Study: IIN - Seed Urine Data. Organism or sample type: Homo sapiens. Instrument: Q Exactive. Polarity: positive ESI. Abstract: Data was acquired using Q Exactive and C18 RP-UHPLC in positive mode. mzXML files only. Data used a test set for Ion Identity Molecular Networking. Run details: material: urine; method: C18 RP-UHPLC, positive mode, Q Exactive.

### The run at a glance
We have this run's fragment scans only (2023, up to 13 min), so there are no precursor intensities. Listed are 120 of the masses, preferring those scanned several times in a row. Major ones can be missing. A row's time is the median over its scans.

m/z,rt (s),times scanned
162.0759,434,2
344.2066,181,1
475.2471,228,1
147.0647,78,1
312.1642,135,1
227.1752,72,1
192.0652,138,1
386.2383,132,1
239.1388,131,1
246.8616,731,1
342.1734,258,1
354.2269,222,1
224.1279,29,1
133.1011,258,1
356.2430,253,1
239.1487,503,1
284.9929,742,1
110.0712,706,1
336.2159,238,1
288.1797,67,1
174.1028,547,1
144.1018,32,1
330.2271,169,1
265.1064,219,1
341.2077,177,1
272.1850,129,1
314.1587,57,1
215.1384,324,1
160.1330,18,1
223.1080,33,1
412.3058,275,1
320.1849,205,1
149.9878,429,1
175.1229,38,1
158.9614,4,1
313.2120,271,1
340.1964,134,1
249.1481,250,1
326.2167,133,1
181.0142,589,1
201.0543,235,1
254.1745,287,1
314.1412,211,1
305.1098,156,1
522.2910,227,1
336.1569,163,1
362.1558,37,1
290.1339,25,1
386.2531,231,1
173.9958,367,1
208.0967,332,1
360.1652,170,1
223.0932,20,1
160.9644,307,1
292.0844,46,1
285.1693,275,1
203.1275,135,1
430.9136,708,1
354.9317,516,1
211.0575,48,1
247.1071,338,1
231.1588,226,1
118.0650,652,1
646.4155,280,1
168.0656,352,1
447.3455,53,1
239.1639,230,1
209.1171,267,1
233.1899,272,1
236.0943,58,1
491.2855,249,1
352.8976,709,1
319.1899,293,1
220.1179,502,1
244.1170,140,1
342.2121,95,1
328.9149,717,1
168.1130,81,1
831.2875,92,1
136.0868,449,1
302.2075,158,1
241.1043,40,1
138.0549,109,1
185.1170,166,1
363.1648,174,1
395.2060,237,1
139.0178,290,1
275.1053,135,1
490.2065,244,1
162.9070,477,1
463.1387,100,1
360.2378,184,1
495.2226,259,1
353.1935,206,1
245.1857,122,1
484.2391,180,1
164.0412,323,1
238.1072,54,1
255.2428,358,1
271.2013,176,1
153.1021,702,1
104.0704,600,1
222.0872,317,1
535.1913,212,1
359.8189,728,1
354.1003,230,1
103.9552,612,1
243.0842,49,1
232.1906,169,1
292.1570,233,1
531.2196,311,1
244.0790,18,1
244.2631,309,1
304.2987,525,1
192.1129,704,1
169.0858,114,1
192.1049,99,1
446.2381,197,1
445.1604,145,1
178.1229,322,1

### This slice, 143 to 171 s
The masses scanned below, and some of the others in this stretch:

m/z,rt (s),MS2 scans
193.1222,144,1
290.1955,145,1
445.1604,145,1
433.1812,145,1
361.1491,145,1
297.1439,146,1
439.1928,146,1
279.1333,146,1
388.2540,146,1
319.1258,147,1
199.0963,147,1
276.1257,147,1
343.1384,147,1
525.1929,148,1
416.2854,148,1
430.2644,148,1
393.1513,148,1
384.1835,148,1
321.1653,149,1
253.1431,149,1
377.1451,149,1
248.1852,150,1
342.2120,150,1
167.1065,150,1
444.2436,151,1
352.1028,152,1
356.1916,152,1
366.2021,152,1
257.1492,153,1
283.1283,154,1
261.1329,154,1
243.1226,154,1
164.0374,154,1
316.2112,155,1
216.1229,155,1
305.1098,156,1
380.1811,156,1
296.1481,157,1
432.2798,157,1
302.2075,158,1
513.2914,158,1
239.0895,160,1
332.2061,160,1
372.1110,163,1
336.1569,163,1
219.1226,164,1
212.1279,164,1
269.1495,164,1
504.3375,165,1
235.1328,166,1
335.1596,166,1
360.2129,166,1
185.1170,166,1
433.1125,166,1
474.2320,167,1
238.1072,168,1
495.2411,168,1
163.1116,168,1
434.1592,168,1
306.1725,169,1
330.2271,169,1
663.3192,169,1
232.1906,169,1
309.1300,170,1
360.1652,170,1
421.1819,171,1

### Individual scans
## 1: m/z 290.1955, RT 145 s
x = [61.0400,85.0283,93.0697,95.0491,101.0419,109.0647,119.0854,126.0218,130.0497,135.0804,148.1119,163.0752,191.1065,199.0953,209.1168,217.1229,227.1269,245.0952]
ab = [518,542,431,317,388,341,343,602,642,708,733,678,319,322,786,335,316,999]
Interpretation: Tentative composition C14H28NO5+. This scan alone may not settle the call. Confidence 0.79.
Assigned peaks: m/z 227.1269 C12H19O4+; m/z 209.1168 C12H17O3+; m/z 191.1065 C12H15O2+; m/z 148.1119 C10H14N+; m/z 135.0804 C9H11O+; m/z 130.0497 C5H8NO3+; m/z 119.0854 C9H11+; m/z 109.0647 C7H9O+; m/z 95.0491 C6H7O+; m/z 93.0697 C7H9+; m/z 85.0283 C4H5O2+

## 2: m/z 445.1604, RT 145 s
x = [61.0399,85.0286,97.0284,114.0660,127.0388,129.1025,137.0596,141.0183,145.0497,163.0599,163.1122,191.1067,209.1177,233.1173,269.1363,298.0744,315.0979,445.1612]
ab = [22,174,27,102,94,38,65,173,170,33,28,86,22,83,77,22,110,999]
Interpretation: [M+Na]+ of C17H30N2O8S; best candidate, uncertain: CC(C)(CO)C(O)C(=O)NCCC(=O)NCCSC(=O)CC(O)CCC(=O)O. This ion alone may not settle the call. Confidence 0.57.
Assigned peaks: m/z 445.1612 C17H30N2NaO8S+ precursor; m/z 315.0979 C11H20N2NaO5S+; m/z 269.1363 C12H22NaO5+; m/z 233.1173 C14H17O3+; m/z 209.1177 C12H17O3+; m/z 191.1067 C12H15O2+; m/z 163.1122 C11H15O+; m/z 163.0599 C6H11O5+; m/z 145.0497 C6H9O4+; m/z 141.0183 C6H5O4+; m/z 137.0596 C8H9O2+; m/z 129.1025 C6H13N2O+; m/z 127.0388 C6H7O3+; m/z 97.0284 C5H5O2+; m/z 85.0286 C4H5O2+

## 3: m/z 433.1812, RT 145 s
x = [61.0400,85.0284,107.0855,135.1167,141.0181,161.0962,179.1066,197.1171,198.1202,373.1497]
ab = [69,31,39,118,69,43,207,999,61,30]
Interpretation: C18H29N2O10+; most likely C18H28N2O10 as [M+H]+. No structure assigned. This scan alone may not settle the call. Confidence 0.73.
Assigned peaks: m/z 197.1171 C11H17O3+; m/z 179.1066 C11H15O2+; m/z 161.0962 C11H13O+; m/z 141.0181 C6H5O4+; m/z 135.1167 C10H15+

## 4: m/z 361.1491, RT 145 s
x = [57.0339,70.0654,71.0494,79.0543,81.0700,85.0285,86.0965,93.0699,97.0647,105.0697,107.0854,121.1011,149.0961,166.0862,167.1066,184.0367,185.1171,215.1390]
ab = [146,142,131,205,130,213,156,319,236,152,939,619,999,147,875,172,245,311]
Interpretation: Precursor loses C6H8O6 to 185.1171. By mass alone: 149.0961 C10H13O+, 121.1011 C9H13+, 107.0854 C8H11+, 105.0697 C8H9+, 97.0647 C6H9O+, 93.0699 C7H9+, 86.0965 C5H12N+, 85.0285 C4H5O2+, 81.0700 C6H9+, 79.0543 C6H7+, 71.0494 C4H7O+, 70.0654 C4H8N+, 57.0339 C3H5O+. Often a marker: 86.0965 (leucine or isoleucine immonium); isomers are possible.

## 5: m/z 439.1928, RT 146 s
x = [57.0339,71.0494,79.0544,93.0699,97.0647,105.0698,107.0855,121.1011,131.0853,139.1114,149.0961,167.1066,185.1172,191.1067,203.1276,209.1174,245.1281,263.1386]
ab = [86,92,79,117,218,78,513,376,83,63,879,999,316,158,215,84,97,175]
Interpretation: Tentative composition C20H32NaO9+. The call may need more than this one scan. Confidence 0.64.
Assigned peaks: m/z 209.1174 C12H17O3+; m/z 203.1276 C10H19O4+; m/z 191.1067 C12H15O2+; m/z 185.1172 C10H17O3+; m/z 167.1066 C10H15O2+; m/z 149.0961 C10H13O+; m/z 139.1114 C9H15O+; m/z 131.0853 C10H11+; m/z 121.1011 C9H13+; m/z 107.0855 C8H11+; m/z 105.0698 C8H9+; m/z 97.0647 C6H9O+; m/z 93.0699 C7H9+; m/z 79.0544 C6H7+; m/z 71.0494 C4H7O+; m/z 57.0339 C3H5O+

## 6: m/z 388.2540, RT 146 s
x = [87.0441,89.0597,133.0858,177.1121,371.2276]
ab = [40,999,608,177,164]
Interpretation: [M+NH4]+ of C16H34O9, probably Octaethylene glycol, OCCOCCOCCOCCOCCOCCOCCOCCO. Confidence 0.90. Class: Organooxygen compounds.
Ranked candidates for C16H34O9 [M+NH4]+: Octaethylene glycol, OCCOCCOCCOCCOCCOCCOCCOCCO: 90%; other: 10%
Assigned peaks: m/z 371.2276 C16H35O9+ loss of NH3; m/z 177.1121 C8H17O4+ (piece *CCOCCOCCOCCO); m/z 133.0858 C6H13O3+ (piece *CCOCCOCCO); m/z 89.0597 C4H9O2+ (piece *CCOCCO); m/z 87.0441 C4H7O2+

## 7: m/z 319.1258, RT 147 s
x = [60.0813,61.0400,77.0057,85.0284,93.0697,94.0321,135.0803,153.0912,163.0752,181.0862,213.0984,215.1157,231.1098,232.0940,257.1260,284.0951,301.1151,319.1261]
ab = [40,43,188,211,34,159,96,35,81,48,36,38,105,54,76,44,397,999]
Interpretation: C14H20N2NaO5+; most likely C14H20N2O5 as [M+Na]+. No structure assigned. Confidence 0.85.
Ranked candidates for C14H20N2O5 [M+Na]+: CC(=O)NC(CCCCn1c(C=O)ccc1CO)C(=O)O (in silico): 13%; CC=CC1CC(C(=O)O)N2C(=O)CC(O)C(NC(C)=O)C12: 10%; other: 77%
Assigned peaks: m/z 319.1261 C14H20N2NaO5+ precursor; m/z 301.1151 C14H18N2NaO4+ loss of H2O; m/z 257.1260 C13H18N2NaO2+ loss of CH2O3; m/z 232.0940 C11H15NNaO3+ loss of C3H5NO2; m/z 231.1098 C11H16N2NaO2+ loss of C3H4O3; m/z 215.1157 C11H16N2NaO+; m/z 181.0862 C10H13O3+; m/z 163.0752 C10H11O2+; m/z 153.0912 C9H13O2+; m/z 135.0803 C9H11O+; m/z 93.0697 C7H9+; m/z 85.0284 C4H5O2+; m/z 60.0813 C3H10N+

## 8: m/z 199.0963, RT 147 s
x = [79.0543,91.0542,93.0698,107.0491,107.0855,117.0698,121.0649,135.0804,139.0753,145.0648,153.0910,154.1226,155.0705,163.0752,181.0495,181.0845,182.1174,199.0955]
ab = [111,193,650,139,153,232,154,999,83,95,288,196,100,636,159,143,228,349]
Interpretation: C10H15O4+; most likely C10H14O4 as [M+H]+. No structure assigned. Confidence 0.87.
Assigned peaks: m/z 199.0955 C10H15O4+ precursor; m/z 163.0752 C10H11O2+ loss of 2 H2O; m/z 155.0705 C8H11O3+ loss of C2H4O; m/z 153.0910 C9H13O2+ loss of CH2O2; m/z 145.0648 C10H9O+ loss of 3 H2O; m/z 139.0753 C8H11O2+ loss of C2H4O2; m/z 135.0804 C9H11O+ loss of CH2O2 + H2O; m/z 121.0649 C8H9O+ loss of C2H6O3; m/z 117.0698 C9H9+; m/z 107.0855 C8H11+ loss of C2H4O4; m/z 107.0491 C7H7O+ loss of C3H8O3; m/z 93.0698 C7H9+; m/z 91.0542 C7H7+; m/z 79.0543 C6H7+

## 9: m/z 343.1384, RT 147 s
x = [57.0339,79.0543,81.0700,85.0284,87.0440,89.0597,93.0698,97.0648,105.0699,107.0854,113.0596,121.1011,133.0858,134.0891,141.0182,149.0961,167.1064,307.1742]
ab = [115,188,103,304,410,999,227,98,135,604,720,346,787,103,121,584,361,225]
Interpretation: Ion formula C16H23O8+; adduct and structure open. Confidence 0.98.
Assigned peaks: m/z 167.1064 C10H15O2+; m/z 149.0961 C10H13O+; m/z 141.0182 C6H5O4+; m/z 133.0858 C6H13O3+; m/z 121.1011 C9H13+; m/z 113.0596 C6H9O2+; m/z 107.0854 C8H11+; m/z 105.0699 C8H9+; m/z 97.0648 C6H9O+; m/z 93.0698 C7H9+; m/z 89.0597 C4H9O2+; m/z 87.0440 C4H7O2+; m/z 85.0284 C4H5O2+; m/z 81.0700 C6H9+; m/z 79.0543 C6H7+; m/z 57.0339 C3H5O+

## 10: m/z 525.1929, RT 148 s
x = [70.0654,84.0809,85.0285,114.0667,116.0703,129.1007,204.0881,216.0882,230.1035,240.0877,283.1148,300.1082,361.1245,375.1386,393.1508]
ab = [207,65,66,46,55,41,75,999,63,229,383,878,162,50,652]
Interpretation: [M+H]+ of C21H28N6O10; best candidate, uncertain: COC(=O)NC(C(=O)OC)C(O)Cc1c(C)nc2n(C)c3c(ncn3C3OC(CO)C(O)C3O)c(=O)n12. Confidence 0.56.
Ranked candidates for C21H28N6O10 [M+H]+: COC(=O)NC(C(=O)OC)C(O)Cc1c(C)nc2n(C)c3c(ncn3C3OC(CO)C(O)C3O)c(=O)n12: 56%; other: 44%
Assigned peaks: m/z 375.1386 C15H23N2O9+; m/z 230.1035 C11H12N5O+; m/z 216.0882 C10H10N5O+; m/z 204.0881 C9H10N5O+; m/z 116.0703 C5H10NO2+; m/z 114.0667 C4H8N3O+; m/z 85.0285 C4H5O2+; m/z 84.0809 C5H10N+; m/z 70.0654 C4H8N+

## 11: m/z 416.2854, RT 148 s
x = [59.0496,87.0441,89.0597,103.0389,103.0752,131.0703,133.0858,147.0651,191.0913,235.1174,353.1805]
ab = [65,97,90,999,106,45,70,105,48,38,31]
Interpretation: Tentative composition C18H42NO9+. Confidence 0.51.
Assigned peaks: m/z 191.0913 C8H15O5+; m/z 147.0651 C6H11O4+; m/z 133.0858 C6H13O3+; m/z 131.0703 C6H11O3+; m/z 103.0752 C5H11O2+; m/z 103.0389 C4H7O3+; m/z 89.0597 C4H9O2+; m/z 87.0441 C4H7O2+; m/z 59.0496 C3H7O+

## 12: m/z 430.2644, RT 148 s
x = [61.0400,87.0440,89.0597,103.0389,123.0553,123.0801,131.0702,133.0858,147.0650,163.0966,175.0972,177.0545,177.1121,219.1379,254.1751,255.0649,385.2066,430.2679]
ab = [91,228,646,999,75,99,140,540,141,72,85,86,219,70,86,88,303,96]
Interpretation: [M+NH4]+ of C18H36O10; best candidate, uncertain: CCOC(=O)COCCOCCOCCOCCOCCOCCOCCO. Confidence 0.66.
Ranked candidates for C18H36O10 [M+NH4]+: CCOC(=O)COCCOCCOCCOCCOCCOCCOCCO: 66%; COC(=O)CCOCCOCCOCCOCCOCCOCCOCCO: 5%; other: 29%
Assigned peaks: m/z 430.2679 C18H40NO10+ precursor; m/z 385.2066 C16H33O10+ loss of C2H7N; m/z 219.1379 C14H19O2+; m/z 177.1121 C8H17O4+; m/z 177.0545 C10H9O3+; m/z 175.0972 C8H15O4+; m/z 163.0966 C7H15O4+; m/z 147.0650 C6H11O4+; m/z 133.0858 C6H13O3+; m/z 131.0702 C6H11O3+; m/z 123.0801 C8H11O+; m/z 103.0389 C4H7O3+; m/z 89.0597 C4H9O2+; m/z 87.0440 C4H7O2+

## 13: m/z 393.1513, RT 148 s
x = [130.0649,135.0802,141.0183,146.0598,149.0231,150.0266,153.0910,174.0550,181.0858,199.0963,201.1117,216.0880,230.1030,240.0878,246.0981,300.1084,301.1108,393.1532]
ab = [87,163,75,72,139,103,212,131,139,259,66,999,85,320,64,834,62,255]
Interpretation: [M+H]+ of C16H20N6O6; best candidate, uncertain: COC(=O)NC(C(=O)OC)C(O)Cc1c(C)nc2n(C)c3nc[nH]c3c(=O)n12. This scan alone may not settle the call. Confidence 0.61.
Ranked candidates for C16H20N6O6 [M+H]+: COC(=O)NC(C(=O)OC)C(O)Cc1c(C)nc2n(C)c3nc[nH]c3c(=O)n12: 61%; other: 39%
Assigned peaks: m/z 393.1532 C16H21N6O6+ precursor; m/z 300.1084 C14H14N5O3+ loss of C2H7NO3; m/z 240.0878 C12H10N5O+; m/z 216.0880 C10H10N5O+; m/z 201.1117 C10H17O4+; m/z 199.0963 C10H15O4+; m/z 181.0858 C10H13O3+; m/z 174.0550 C10H8NO2+; m/z 153.0910 C9H13O2+; m/z 149.0231 C8H5O3+; m/z 146.0598 C9H8NO+; m/z 141.0183 C6H5O4+; m/z 135.0802 C9H11O+; m/z 130.0649 C9H8N+

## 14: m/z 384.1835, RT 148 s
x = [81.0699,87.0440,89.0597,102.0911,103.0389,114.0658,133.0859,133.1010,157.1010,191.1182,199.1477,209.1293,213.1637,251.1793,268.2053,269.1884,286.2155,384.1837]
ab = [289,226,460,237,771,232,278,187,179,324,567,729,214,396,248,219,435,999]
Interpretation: Tentative composition C19H30NO5S+. Confidence 0.67.
Ranked candidates for C19H29NO5S [M+H]+: CC12CCC3C(C(O)C=C4CC(OS(N)(=O)=O)CCC43C)C1CCC2=O: 26%; other: 74%
Assigned peaks: m/z 384.1837 C19H30NO5S+ precursor; m/z 286.2155 C19H28NO+ loss of H2O4S; m/z 213.1637 C16H21+; m/z 199.1477 C15H19+; m/z 157.1010 C12H13+; m/z 133.1010 C10H13+; m/z 103.0389 C4H7O3+; m/z 102.0911 C5H12NO+; m/z 87.0440 C4H7O2+; m/z 81.0699 C6H9+

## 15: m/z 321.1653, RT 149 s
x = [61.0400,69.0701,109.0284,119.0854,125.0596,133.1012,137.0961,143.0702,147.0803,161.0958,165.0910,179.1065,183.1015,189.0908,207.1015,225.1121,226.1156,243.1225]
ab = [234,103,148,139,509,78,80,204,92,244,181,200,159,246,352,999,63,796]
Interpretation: Tentative composition C13H25N2O7+. This ion alone may not settle the call. Confidence 0.71.
Assigned peaks: m/z 243.1225 C12H19O5+ loss of CH6N2O2; m/z 225.1121 C12H17O4+; m/z 207.1015 C12H15O3+; m/z 189.0908 C12H13O2+; m/z 183.1015 C10H15O3+; m/z 179.1065 C11H15O2+; m/z 165.0910 C10H13O2+; m/z 161.0958 C11H13O+; m/z 147.0803 C10H11O+; m/z 143.0702 C7H11O3+; m/z 137.0961 C9H13O+; m/z 133.1012 C10H13+; m/z 125.0596 C7H9O2+; m/z 119.0854 C9H11+; m/z 109.0284 C6H5O2+; m/z 69.0701 C5H9+

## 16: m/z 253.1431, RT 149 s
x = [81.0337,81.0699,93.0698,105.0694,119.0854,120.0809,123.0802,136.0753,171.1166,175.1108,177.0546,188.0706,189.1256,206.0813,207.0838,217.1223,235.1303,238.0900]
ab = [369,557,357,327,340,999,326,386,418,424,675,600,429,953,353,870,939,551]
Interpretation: Precursor loses 2 H2O to 217.1223. By mass alone: 120.0809 C8H10N+, 119.0854 C9H11+, 105.0694 C8H9+, 93.0698 C7H9+, 81.0699 C6H9+, 81.0337 C5H5O+. Often a marker: 120.0809 (phenylalanine immonium); isomers are possible.

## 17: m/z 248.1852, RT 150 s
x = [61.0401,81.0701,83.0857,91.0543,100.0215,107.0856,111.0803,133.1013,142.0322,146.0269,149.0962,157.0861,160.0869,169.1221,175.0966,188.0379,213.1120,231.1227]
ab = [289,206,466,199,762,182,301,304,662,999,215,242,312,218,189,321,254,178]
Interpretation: Tentative composition C12H26NO4+. This scan alone may not settle the call. Much of the strong signal is not assigned to this ion.

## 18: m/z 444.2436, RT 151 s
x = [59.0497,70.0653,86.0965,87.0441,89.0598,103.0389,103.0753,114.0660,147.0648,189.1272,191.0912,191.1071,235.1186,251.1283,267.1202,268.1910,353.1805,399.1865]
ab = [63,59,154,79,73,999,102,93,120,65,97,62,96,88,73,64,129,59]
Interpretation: C18H38NO11+; most likely C18H34O11 as [M+NH4]+. No structure assigned. Confidence 0.91.
Ranked candidates for C18H34O11 [M+NH4]+: CCOC(=O)COCCOCCOCCOCCOCCOCCOCC(=O)O (in silico): 12%; COC(=O)COCCOCCOCCOCCOCCOCCOCC(=O)OC: 5%; COC(=O)CCOCCOCCOCCOCCOCCOCCOCC(=O)O: 5%; other: 78%
Assigned peaks: m/z 399.1865 C16H31O11+ loss of C2H7N; m/z 353.1805 C15H29O9+ loss of C3H9NO2; m/z 268.1910 C15H26NO3+; m/z 235.1186 C10H19O6+; m/z 191.1071 C12H15O2+; m/z 191.0912 C8H15O5+; m/z 189.1272 C13H17O+; m/z 147.0648 C6H11O4+; m/z 103.0753 C5H11O2+; m/z 103.0389 C4H7O3+; m/z 89.0598 C4H9O2+; m/z 87.0441 C4H7O2+; m/z 59.0497 C3H7O+

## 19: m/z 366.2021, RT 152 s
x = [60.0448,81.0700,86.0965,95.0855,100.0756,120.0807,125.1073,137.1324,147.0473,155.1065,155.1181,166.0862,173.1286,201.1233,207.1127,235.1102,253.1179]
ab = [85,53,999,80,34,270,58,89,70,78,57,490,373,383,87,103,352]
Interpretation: C18H28N3O5+; most likely C18H27N3O5 as [M+H]+. No structure assigned. Confidence 0.96.
Ranked candidates for C18H27N3O5 [M+H]+: Ile-Ser-Phe, CCC(C)C(N)C(=O)NC(CO)C(=O)NC(Cc1ccccc1)C(=O)O: 50%; Leu-Ser-Phe, CC(C)CC(N)C(=O)NC(CO)C(=O)NC(Cc1ccccc1)C(=O)O: 12%; other: 38%
Assigned peaks: m/z 253.1179 C12H17N2O4+; m/z 235.1102 C15H13N3+•; m/z 207.1127 C11H15N2O2+; m/z 201.1233 C9H17N2O3+; m/z 173.1286 C8H17N2O2+; m/z 166.0862 C9H12NO2+; m/z 155.1181 C8H15N2O+; m/z 155.1065 C9H15O2+; m/z 137.1324 C10H17+; m/z 125.1073 C7H13N2+; m/z 120.0807 C8H10N+; m/z 95.0855 C7H11+; m/z 86.0965 C5H12N+; m/z 81.0700 C6H9+; m/z 60.0448 C2H6NO+

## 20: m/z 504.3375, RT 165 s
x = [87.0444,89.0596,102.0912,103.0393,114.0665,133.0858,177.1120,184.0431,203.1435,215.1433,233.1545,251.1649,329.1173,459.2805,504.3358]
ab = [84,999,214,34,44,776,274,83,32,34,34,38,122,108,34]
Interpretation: Ion formula C22H50NO11+; adduct and structure open. Confidence 0.97.
Assigned peaks: m/z 504.3358 C22H50NO11+ precursor; m/z 459.2805 C20H43O11+ loss of C2H7N; m/z 177.1120 C8H17O4+; m/z 133.0858 C6H13O3+; m/z 89.0596 C4H9O2+; m/z 87.0444 C4H7O2+

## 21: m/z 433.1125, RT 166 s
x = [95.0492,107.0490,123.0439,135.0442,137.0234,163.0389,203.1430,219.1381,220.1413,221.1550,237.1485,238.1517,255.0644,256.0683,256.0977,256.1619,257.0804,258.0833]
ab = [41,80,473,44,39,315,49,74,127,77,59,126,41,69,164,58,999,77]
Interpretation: Ion formula C21H21O10+; adduct and structure open. Confidence 0.99.
Assigned peaks: m/z 257.0804 C15H13O4+; m/z 255.0644 C15H11O4+; m/z 163.0389 C9H7O3+; m/z 135.0442 C8H7O2+; m/z 123.0439 C7H7O2+; m/z 107.0490 C7H7O+; m/z 95.0492 C6H7O+

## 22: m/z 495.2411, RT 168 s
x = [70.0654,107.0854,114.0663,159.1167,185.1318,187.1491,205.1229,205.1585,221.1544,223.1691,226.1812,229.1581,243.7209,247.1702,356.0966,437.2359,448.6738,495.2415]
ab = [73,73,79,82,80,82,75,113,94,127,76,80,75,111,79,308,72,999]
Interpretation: By mass alone: 159.1167 C12H15+, 107.0854 C8H11+, 70.0654 C4H8N+. Often a marker: 70.0654 (proline immonium); isomers are possible.

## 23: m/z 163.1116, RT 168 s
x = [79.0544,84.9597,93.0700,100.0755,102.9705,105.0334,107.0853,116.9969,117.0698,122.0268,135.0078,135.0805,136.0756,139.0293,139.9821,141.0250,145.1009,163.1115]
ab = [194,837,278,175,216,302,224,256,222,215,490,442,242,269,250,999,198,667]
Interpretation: Precursor loses H2O to 145.1009, C2H4 to 135.0805, C2H6O to 117.0698. By mass alone: 145.1009 C11H13+, 135.0805 C9H11O+, 117.0698 C9H9+, 107.0853 C8H11+, 93.0700 C7H9+, 79.0544 C6H7+.

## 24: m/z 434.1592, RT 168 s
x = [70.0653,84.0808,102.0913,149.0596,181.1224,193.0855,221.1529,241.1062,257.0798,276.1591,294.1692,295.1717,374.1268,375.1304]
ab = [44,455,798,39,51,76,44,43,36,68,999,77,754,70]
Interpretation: Candidate ion formulas, none certain: C17H28N3O8S+, score 0.54. The first would be C17H27N3O8S as [M+H]+. Assuming C17H28N3O8S+: fragments: 374.1268 C16H24NO7S+, 294.1692 C16H24NO4+, 276.1591 C16H22NO3+, 241.1062 C12H17O5+, 221.1529 C14H21O2+, 193.0855 C11H13O3+, 181.1224 C11H17O2+, 102.0913 C5H12NO+, 84.0808 C5H10N+, 70.0653 C4H8N+.

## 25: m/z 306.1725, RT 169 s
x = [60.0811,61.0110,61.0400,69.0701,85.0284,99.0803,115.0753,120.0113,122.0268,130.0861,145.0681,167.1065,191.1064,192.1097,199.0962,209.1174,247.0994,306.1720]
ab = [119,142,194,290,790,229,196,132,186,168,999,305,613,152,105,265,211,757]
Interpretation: C14H28NO4S+; most likely C14H27NO4S as [M+H]+. No structure assigned. This scan alone may not settle the call. Confidence 0.72.
Ranked candidates for C14H27NO4S [M+H]+: CSCCCCCC(=O)OC(CC(=O)[O-])C[N+](C)(C)C (in silico): 15%; other: 85%
Assigned peaks: m/z 306.1720 C14H28NO4S+ precursor; m/z 247.0994 C11H19O4S+ loss of C3H9N; m/z 209.1174 C12H17O3+; m/z 199.0962 C10H15O4+; m/z 191.1064 C12H15O2+; m/z 167.1065 C10H15O2+; m/z 145.0681 C7H13OS+; m/z 130.0861 C6H12NO2+; m/z 122.0268 C3H8NO2S+; m/z 120.0113 C3H6NO2S+; m/z 115.0753 C6H11O2+; m/z 99.0803 C6H11O+; m/z 85.0284 C4H5O2+; m/z 69.0701 C5H9+; m/z 61.0110 C2H5S+; m/z 60.0811 C3H10N+

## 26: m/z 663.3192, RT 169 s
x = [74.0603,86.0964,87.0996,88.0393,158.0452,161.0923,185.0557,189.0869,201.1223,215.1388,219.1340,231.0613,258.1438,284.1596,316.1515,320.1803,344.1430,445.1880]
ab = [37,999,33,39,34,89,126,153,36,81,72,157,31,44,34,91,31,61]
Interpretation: C27H47N6O13+; most likely C27H46N6O13 as [M+H]+. No structure assigned. Confidence 0.97.
Assigned peaks: m/z 445.1880 C13H29N6O11+; m/z 284.1596 C13H22N3O4+; m/z 219.1340 C9H19N2O4+; m/z 215.1388 C10H19N2O3+; m/z 189.0869 C7H13N2O4+; m/z 185.0557 C7H9N2O4+; m/z 161.0923 C6H13N2O3+; m/z 86.0964 C5H12N+

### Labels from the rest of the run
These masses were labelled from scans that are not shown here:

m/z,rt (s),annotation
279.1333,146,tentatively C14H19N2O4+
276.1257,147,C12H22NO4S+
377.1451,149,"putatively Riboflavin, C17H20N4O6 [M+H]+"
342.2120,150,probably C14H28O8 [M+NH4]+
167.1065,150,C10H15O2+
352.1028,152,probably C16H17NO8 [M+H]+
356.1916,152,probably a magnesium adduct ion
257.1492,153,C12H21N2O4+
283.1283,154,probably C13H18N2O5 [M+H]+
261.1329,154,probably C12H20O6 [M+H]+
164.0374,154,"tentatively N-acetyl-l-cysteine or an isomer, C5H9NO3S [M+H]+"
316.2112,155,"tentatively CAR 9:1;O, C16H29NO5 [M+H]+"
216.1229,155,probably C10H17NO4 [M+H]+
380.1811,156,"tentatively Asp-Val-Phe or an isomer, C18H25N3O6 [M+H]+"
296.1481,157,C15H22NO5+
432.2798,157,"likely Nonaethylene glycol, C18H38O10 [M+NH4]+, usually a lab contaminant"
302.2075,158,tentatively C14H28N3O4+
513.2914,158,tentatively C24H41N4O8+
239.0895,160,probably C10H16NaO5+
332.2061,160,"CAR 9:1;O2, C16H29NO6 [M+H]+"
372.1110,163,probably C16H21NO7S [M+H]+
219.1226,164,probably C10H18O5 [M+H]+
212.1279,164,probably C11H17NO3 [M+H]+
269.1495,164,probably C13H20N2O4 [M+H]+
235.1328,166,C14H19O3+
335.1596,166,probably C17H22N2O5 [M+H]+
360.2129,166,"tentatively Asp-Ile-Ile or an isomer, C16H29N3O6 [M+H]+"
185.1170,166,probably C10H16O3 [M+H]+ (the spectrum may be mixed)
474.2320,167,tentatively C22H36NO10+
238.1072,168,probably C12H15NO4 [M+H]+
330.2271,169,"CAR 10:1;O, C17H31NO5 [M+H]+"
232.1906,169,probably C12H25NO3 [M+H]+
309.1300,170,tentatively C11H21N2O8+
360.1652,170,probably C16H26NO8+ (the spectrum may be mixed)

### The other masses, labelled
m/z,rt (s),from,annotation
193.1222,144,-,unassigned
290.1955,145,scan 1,tentatively C14H28NO5+
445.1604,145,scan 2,"tentatively CC(C)(CO)C(O)C(=O)NCCC(=O)NCCSC(=O)CC(O)CCC(=O)O, C17H30N2O8S [M+Na]+"
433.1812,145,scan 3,probably C18H28N2O10 [M+H]+
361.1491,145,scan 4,unassigned
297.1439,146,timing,probably [M+H]+ of the molecule that gives 319.1258 (C14H20N2O5)
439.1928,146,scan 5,tentatively C20H32NaO9+
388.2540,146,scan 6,"likely Octaethylene glycol, C16H34O9 [M+NH4]+, usually a lab contaminant"
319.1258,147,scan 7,probably C14H20N2O5 [M+Na]+
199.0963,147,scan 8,probably C10H14O4 [M+H]+
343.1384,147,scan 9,C16H23O8+
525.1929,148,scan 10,"tentatively COC(=O)NC(C(=O)OC)C(O)Cc1c(C)nc2n(C)c3c(ncn3C3OC(CO)C(O)C3O)c(=O)n12, C21H28N6O10 [M+H]+"
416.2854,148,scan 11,tentatively C18H42NO9+
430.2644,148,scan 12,"tentatively CCOC(=O)COCCOCCOCCOCCOCCOCCOCCO, C18H36O10 [M+NH4]+, usually a lab contaminant"
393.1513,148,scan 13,"tentatively COC(=O)NC(C(=O)OC)C(O)Cc1c(C)nc2n(C)c3nc[nH]c3c(=O)n12, C16H20N6O6 [M+H]+"
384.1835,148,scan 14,tentatively C19H30NO5S+
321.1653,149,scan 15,tentatively C13H25N2O7+
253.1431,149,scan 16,unassigned
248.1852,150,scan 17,tentatively C12H26NO4+ (the spectrum may be mixed)
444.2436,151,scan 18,probably C18H34O11 [M+NH4]+
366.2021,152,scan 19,probably C18H27N3O5 [M+H]+
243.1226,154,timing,probably [M+H-H2O]+ of the molecule that gives 261.1329 (C12H20O6)
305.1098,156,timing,probably [M+Na]+ of the molecule that gives 283.1283 (C13H18N2O5)
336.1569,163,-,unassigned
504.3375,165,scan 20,C22H50NO11+
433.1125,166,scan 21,C21H21O10+
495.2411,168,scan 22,unassigned
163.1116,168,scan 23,unassigned
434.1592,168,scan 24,unassigned
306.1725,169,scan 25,probably C14H27NO4S [M+H]+
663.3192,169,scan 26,probably C27H46N6O13 [M+H]+
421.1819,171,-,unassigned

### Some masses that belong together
- At 147 s, 2 masses probably come from one molecule, C14H20N2O5: 319.1258 [M+Na]+ and 297.1439 [M+H]+.
- At 154 s, 2 masses probably come from one molecule, C13H18N2O5: 283.1283 [M+H]+ and 305.1098 [M+Na]+.
- At 154 s, 2 masses probably come from one molecule, C12H20O6: 261.1329 [M+H]+ and 243.1226 [M+H-H2O]+.